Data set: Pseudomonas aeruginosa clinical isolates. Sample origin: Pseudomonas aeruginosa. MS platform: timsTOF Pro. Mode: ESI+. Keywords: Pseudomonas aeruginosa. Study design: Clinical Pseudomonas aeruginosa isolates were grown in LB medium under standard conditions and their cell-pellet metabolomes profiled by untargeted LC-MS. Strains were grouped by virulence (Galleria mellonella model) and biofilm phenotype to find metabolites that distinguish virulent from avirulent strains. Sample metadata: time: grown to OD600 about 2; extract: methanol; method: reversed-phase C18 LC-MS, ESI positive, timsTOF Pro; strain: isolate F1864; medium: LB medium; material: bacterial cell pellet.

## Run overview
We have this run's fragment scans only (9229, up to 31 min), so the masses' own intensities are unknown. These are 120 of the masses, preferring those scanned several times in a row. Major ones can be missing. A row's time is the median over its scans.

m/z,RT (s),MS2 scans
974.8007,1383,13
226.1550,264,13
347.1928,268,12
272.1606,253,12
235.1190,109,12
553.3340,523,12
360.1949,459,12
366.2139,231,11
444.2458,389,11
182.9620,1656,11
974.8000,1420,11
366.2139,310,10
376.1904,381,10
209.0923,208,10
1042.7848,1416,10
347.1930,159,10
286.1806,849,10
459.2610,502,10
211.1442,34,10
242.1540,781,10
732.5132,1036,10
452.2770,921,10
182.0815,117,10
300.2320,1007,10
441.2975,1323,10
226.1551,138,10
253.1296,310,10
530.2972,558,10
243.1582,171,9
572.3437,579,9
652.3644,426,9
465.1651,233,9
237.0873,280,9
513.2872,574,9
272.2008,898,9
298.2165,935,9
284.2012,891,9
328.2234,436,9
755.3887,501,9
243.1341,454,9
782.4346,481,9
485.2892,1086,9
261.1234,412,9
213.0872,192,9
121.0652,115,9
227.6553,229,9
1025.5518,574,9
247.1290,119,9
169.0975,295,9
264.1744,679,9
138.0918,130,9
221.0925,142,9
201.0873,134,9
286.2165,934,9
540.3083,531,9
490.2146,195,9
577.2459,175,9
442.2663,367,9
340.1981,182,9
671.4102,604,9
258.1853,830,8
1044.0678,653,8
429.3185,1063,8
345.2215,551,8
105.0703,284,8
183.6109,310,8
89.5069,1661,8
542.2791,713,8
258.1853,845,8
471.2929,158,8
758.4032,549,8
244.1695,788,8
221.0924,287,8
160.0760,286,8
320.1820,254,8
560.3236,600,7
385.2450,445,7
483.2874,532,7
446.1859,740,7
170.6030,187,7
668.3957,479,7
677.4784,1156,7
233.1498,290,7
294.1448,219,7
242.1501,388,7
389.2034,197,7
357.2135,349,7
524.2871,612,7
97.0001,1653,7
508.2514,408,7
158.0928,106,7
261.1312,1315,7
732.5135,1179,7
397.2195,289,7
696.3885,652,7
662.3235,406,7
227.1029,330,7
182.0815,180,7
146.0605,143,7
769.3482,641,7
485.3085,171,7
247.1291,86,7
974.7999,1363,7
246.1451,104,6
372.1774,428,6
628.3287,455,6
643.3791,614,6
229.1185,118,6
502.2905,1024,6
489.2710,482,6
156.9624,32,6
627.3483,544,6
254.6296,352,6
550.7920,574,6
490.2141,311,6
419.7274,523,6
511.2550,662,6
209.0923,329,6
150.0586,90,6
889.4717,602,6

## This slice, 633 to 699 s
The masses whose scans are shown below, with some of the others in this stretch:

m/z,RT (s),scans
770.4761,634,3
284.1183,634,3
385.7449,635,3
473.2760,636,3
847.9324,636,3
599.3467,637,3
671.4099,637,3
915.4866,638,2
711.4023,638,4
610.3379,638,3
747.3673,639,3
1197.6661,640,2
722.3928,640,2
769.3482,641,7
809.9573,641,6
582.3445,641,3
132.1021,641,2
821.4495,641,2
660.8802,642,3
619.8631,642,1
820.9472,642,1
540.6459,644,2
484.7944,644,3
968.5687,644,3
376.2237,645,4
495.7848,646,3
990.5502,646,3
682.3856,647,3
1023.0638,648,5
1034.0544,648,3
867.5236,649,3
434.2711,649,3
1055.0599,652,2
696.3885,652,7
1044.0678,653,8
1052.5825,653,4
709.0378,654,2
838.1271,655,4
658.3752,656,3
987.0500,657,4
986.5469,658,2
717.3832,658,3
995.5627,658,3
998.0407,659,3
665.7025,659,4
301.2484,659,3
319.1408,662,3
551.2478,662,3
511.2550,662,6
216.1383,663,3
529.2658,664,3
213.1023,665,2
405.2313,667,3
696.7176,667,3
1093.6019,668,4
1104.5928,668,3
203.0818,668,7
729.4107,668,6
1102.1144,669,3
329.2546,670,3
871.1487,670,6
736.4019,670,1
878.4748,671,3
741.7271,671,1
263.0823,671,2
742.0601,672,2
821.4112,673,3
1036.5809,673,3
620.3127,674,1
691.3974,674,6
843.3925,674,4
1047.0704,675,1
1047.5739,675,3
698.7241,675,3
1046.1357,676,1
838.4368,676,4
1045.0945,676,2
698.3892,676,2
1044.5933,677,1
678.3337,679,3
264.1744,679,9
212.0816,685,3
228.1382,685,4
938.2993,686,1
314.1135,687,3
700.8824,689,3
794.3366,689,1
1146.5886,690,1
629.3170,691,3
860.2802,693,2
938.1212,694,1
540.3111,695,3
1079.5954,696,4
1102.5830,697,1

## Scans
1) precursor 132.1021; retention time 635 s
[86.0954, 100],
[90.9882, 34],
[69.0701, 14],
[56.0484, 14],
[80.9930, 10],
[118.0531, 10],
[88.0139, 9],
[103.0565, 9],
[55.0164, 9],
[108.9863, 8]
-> Ion formula C6H14NO2+; adduct and structure open. This scan alone may not settle the call.

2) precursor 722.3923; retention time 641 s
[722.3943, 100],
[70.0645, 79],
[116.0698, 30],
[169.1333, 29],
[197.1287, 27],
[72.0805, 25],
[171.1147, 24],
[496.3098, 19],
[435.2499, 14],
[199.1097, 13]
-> Small ions: 72.0805 C4H10N+, 70.0645 C4H8N+. No formula scored well. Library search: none.

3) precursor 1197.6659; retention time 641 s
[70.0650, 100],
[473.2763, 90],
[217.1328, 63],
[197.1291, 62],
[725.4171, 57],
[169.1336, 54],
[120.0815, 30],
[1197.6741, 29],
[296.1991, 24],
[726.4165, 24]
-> Small ions: 120.0815 C8H10N+, 70.0650 C4H8N+. No formula scored well. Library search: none.

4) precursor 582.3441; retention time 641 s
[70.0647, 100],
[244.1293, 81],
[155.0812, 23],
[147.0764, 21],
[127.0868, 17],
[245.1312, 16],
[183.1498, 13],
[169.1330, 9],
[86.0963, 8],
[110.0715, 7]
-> Small ions: 147.0764 C5H11N2O3+, 127.0868 C6H11N2O+, 110.0715 C5H8N3+, 86.0963 C5H12N+, 70.0647 C4H8N+. No formula scored well. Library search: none.

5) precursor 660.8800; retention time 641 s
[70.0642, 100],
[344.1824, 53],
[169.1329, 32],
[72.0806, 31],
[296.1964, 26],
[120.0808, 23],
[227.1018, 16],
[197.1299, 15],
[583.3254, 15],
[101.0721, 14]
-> Small ions: 120.0808 C8H10N+, 72.0806 C4H10N+. No formula scored well. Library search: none.

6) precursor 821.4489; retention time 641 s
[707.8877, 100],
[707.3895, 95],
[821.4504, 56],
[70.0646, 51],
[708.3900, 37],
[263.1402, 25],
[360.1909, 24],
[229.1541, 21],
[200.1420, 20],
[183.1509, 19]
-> Small ions: 70.0646 C4H8N+. No formula scored well. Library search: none.

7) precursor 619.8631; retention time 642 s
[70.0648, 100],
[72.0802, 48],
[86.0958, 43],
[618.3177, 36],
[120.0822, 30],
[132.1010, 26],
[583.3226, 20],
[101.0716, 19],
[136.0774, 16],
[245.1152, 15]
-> Small ions: 101.0716 C4H9N2O+, 86.0958 C5H12N+, 72.0802 C4H10N+, 70.0648 C4H8N+. No formula scored well. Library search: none.

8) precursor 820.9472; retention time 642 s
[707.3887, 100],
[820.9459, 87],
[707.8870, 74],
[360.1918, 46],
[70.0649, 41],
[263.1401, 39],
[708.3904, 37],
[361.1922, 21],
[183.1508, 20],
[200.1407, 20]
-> Small ions: 70.0649 C4H8N+. No formula scored well. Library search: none.

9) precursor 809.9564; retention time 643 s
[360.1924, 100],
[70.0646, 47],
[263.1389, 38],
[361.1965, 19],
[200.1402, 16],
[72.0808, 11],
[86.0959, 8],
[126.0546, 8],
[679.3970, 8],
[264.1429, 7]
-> Small ions: 86.0959 C5H12N+, 72.0808 C4H10N+, 70.0646 C4H8N+. No formula scored well. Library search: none.

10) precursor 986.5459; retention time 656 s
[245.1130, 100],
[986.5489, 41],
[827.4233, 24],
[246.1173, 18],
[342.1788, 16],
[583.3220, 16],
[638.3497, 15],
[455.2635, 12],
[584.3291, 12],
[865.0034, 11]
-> No formula scored well. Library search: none.

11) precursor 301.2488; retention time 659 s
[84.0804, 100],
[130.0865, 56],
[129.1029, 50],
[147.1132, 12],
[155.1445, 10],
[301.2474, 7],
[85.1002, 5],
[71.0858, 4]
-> [M+H]+ of Lys-C10:0 (C16H32N2O3); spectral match. C(CCCCCC)CCC(=O)NC(CCCCN)C(=O)O The isomer C10:0 N-Acyl Lysine (CCCCCCCCCC(=O)NCCCCC(N)C(=O)O) fits about as well.
Annotated peaks:
- 71.0858 C5H11+
- 84.0804 C5H10N+
- 129.1029 C6H13N2O+
- 130.0865 C6H12NO2+
- 147.1132 C6H15N2O2+
- 301.2474 precursor

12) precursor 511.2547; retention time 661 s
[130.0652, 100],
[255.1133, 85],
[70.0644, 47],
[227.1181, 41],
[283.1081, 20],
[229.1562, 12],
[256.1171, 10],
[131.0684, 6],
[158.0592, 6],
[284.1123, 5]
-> C27H35N4O6+; most likely C27H34N4O6 as [M+H]+. No structure assigned.
Annotated peaks:
- 70.0644 C4H8N+
- 130.0652 C9H8N+
- 227.1181 C14H15N2O+
- 229.1562 C11H21N2O3+
- 255.1133 C15H15N2O2+
- 283.1081 C16H15N2O3+

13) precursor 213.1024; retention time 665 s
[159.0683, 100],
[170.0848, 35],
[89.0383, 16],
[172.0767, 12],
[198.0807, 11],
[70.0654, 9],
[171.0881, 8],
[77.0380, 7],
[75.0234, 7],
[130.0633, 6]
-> C13H13N2O+; most likely C13H12N2O as [M+H]+. No structure assigned.
Annotated peaks:
- 70.0654 C4H8N+
- 77.0380 C6H5+
- 89.0383 C7H5+
- 159.0683 C10H9NO+•
- 170.0848 C11H10N2+•
- 172.0767 C11H10NO+ (C2H3N lost)

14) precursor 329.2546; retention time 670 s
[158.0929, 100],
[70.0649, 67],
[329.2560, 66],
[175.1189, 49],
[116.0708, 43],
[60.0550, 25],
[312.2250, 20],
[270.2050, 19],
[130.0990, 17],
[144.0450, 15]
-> Tentative: C10:0 N-Acyl Arginine (C16H32N4O3, [M+H]+), CCCCCCCCCC(=O)NC(CCCN=C(N)N)C(=O)O, or a close isomer.
Annotated peaks:
- 70.0649 C4H8N+
- 116.0708 C5H10NO2+
- 158.0929 C6H12N3O2+
- 175.1189 C6H15N4O2+
- 329.2560 precursor

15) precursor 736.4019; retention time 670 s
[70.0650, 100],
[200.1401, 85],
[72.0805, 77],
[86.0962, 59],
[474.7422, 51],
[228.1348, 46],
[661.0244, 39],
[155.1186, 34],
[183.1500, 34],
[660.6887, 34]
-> Small ions: 155.1186 C8H15N2O+, 86.0962 C5H12N+, 72.0805 C4H10N+, 70.0650 C4H8N+. No formula scored well. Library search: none.

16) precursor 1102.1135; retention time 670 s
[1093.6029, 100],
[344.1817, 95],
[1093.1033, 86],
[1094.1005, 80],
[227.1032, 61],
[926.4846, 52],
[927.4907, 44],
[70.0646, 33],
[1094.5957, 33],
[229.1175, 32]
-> Small ions: 70.0646 C4H8N+. No formula scored well. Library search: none.

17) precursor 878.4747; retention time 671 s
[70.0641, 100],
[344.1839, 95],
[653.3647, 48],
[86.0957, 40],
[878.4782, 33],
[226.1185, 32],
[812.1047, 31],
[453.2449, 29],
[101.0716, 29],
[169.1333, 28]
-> Best ion formula, uncertain: C44H64N9O10+. This spectrum alone may not be enough to confirm it.
Annotated peaks:
- 86.0957 C5H12N+
- 101.0716 C4H9N2O+
- 169.1333 C9H17N2O+
- 226.1185 C10H16N3O3+
- 878.4782 precursor

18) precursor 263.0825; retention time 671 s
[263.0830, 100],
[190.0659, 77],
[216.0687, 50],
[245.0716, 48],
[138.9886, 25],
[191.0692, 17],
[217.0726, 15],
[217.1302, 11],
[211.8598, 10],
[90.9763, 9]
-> C16H11N2O2+; most likely C16H10N2O2 as [M+H]+. No structure assigned. This scan alone may not settle the call.
Annotated peaks:
- 190.0659 C14H8N+ (C2H3NO2 lost)
- 216.0687 C15H8N2+•
- 245.0716 C16H9N2O+ (H2O lost)
- 263.0830 precursor

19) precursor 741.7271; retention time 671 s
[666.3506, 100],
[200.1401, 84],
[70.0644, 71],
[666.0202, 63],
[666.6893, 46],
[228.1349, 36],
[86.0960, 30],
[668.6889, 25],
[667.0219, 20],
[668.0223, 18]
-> Small ions: 86.0960 C5H12N+. No formula scored well. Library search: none.

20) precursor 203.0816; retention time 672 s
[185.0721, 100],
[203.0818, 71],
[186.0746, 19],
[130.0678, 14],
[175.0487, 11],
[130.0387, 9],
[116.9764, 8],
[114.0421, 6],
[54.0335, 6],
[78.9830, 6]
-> [M+H]+ of C11H10N2O2; best candidate, uncertain: Vasicinone, O=c1c2ccccc2nc2n1CCC2O.
Possible structures for C11H10N2O2 [M+H]+ (probability):
- Vasicinone, O=c1c2ccccc2nc2n1CCC2O (0.57)
- none of these (0.43)
Annotated peaks:
- 54.0335 C3H4N+
- 185.0721 C11H9N2O+ (H2O lost)
- 203.0818 precursor

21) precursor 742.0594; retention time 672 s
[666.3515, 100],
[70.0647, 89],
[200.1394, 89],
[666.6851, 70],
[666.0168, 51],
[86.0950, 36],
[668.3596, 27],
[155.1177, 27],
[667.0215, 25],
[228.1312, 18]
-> Small ions: 70.0647 C4H8N+. No formula scored well. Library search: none.

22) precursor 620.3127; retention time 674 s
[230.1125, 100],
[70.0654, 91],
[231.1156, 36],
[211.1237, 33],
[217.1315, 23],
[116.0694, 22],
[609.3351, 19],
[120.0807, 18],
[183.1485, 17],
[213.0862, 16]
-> Small ions: 120.0807 C8H10N+, 70.0654 C4H8N+. No formula scored well. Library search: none.

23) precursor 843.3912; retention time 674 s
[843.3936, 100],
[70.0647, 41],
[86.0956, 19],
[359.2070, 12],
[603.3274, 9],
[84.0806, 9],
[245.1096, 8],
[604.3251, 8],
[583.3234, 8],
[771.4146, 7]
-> Small ions: 84.0806 C5H10N+, 70.0647 C4H8N+. No formula scored well. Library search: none.

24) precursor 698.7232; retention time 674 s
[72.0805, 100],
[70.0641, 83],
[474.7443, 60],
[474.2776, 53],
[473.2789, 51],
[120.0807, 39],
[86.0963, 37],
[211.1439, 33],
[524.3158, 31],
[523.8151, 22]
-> Small ions: 120.0807 C8H10N+, 86.0963 C5H12N+, 72.0805 C4H10N+. No formula scored well. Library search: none.

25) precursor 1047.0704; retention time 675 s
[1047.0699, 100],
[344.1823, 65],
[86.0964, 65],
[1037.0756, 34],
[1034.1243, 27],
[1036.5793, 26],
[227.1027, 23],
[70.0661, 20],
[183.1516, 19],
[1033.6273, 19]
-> Small ions: 86.0964 C5H12N+. No formula scored well. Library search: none.

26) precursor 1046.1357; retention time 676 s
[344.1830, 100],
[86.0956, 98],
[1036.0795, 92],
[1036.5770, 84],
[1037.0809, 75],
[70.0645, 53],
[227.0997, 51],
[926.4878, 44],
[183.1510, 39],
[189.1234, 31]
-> Small ions: 70.0645 C4H8N+. No formula scored well. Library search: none.

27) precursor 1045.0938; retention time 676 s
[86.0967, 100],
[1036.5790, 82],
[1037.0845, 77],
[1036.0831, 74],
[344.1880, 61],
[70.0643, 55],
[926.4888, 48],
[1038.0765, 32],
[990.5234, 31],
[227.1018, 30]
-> Small ions: 86.0967 C5H12N+. No formula scored well. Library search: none.

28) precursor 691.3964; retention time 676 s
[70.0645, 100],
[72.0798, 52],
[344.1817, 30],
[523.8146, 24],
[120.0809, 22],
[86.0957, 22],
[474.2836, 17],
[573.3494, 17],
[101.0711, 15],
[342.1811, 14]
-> Small ions: 120.0809 C8H10N+, 101.0711 C4H9N2O+, 70.0645 C4H8N+. No formula scored well. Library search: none.

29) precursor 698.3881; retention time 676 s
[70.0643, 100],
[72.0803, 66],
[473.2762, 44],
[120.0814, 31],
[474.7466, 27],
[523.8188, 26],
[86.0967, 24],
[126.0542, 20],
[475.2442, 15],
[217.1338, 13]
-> Best ion formula, uncertain: C35H52N7O8+.
Annotated peaks:
- 70.0643 C4H8N+
- 72.0803 C4H10N+
- 86.0967 C5H12N+
- 120.0814 C8H10N+
- 217.1338 C13H17N2O+
- 473.2762 C25H37N4O5+

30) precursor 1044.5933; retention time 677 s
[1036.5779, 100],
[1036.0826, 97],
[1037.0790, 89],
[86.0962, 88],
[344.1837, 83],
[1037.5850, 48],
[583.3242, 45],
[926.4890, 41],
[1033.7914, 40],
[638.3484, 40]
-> Small ions: 86.0962 C5H12N+. No formula scored well. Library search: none.

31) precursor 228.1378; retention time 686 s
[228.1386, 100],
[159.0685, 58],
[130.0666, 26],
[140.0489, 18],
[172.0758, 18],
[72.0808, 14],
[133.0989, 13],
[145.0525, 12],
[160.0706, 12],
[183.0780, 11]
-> Ion formula C15H18NO+; adduct and structure open.

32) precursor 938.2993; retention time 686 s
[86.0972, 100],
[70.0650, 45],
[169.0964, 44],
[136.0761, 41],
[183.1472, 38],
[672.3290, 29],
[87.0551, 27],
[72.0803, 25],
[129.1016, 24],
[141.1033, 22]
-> Small ions: 136.0761 C8H10NO+, 87.0551 C3H7N2O+, 86.0972 C5H12N+, 72.0803 C4H10N+, 70.0650 C4H8N+. No formula scored well. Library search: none.

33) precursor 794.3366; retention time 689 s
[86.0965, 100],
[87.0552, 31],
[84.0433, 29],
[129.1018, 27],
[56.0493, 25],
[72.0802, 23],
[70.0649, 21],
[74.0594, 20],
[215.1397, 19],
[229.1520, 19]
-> Small ions: 87.0552 C3H7N2O+, 86.0965 C5H12N+, 74.0594 C3H8NO+, 72.0802 C4H10N+, 70.0649 C4H8N+, 56.0493 C3H6N+. No formula scored well. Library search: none.

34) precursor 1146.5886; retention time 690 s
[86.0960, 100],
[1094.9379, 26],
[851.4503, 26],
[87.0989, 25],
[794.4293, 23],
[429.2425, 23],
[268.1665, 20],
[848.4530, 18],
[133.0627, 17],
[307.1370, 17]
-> Small ions: 86.0960 C5H12N+. No formula scored well. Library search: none.

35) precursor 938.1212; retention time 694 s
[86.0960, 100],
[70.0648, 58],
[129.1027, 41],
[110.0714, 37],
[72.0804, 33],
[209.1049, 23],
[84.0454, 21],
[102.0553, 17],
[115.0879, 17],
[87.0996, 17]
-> Small ions: 129.1027 C6H13N2O+, 110.0714 C5H8N3+, 102.0553 C4H8NO2+, 86.0960 C5H12N+, 72.0804 C4H10N+, 70.0648 C4H8N+. No formula scored well. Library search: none.

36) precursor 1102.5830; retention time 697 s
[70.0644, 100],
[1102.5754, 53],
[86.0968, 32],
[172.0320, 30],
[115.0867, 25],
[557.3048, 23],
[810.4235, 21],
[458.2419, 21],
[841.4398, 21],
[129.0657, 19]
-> Small ions: 129.0657 C5H9N2O2+, 115.0867 C5H11N2O+, 86.0968 C5H12N+. No formula scored well. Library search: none.

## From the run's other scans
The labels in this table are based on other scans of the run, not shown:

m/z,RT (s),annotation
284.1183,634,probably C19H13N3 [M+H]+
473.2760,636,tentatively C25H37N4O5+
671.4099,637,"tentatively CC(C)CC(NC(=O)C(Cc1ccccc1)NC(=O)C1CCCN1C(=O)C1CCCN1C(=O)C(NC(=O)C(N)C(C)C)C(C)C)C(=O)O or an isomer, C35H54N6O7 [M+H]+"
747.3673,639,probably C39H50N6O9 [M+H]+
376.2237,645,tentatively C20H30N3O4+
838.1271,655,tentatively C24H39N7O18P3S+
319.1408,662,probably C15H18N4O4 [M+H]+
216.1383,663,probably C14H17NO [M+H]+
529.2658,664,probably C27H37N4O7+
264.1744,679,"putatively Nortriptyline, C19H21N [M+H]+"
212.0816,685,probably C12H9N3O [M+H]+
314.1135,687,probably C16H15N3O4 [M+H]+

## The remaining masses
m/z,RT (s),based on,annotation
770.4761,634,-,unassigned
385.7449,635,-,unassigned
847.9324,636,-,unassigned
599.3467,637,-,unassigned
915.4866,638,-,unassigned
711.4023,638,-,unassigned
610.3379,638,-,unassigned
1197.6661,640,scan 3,unassigned
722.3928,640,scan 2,unassigned
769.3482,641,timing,probably [M+Na]+ of the molecule that gives 747.3673 (C39H50N6O9)
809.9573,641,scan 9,unassigned
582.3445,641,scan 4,unassigned
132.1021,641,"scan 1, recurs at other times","probably C6H14NO2+ (perhaps background, or a peak's tail)"
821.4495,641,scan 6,unassigned
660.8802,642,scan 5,unassigned
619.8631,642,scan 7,unassigned
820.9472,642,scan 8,unassigned
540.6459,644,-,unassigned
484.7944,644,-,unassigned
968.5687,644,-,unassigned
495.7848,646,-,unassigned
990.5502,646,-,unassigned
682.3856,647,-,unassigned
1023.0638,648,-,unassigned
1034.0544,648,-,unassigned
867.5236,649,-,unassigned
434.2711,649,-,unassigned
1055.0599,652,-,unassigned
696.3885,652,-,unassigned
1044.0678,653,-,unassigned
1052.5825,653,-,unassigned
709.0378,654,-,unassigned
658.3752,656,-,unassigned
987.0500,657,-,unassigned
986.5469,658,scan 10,unassigned
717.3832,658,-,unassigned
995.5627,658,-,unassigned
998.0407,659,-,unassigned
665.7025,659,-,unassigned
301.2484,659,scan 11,"putatively Lys-C10:0 or an isomer, C16H32N2O3 [M+H]+"
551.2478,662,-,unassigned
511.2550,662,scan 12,probably C27H34N4O6 [M+H]+
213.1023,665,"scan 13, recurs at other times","probably C13H12N2O [M+H]+ (perhaps background, or a peak's tail)"
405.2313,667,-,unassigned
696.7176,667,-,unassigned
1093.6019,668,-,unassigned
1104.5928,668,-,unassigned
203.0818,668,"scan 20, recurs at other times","tentatively Vasicinone, C11H10N2O2 [M+H]+ (perhaps background, or a peak's tail)"
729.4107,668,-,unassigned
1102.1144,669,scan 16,unassigned
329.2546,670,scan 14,"tentatively C10:0 N-Acyl Arginine or an isomer, C16H32N4O3 [M+H]+"
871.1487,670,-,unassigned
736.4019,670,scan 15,unassigned
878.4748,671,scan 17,tentatively C44H64N9O10+
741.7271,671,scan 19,unassigned
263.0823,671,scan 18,probably C16H10N2O2 [M+H]+
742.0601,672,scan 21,unassigned
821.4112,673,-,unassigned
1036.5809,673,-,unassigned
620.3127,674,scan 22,unassigned
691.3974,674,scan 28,unassigned
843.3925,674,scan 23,unassigned
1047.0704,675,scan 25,unassigned
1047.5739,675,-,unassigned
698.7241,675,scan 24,unassigned
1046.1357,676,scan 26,unassigned
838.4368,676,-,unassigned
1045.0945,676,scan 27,unassigned
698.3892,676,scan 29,tentatively C35H52N7O8+
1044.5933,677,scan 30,unassigned
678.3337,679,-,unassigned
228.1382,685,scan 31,probably C15H18NO+
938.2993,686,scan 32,unassigned
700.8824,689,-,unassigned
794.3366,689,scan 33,unassigned
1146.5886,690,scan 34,unassigned
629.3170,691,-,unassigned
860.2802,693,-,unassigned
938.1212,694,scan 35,unassigned
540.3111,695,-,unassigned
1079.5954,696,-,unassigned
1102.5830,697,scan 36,unassigned

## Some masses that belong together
- At 639 s, 2 masses probably come from one molecule, C39H50N6O9: 747.3673 [M+H]+ and 769.3482 [M+Na]+.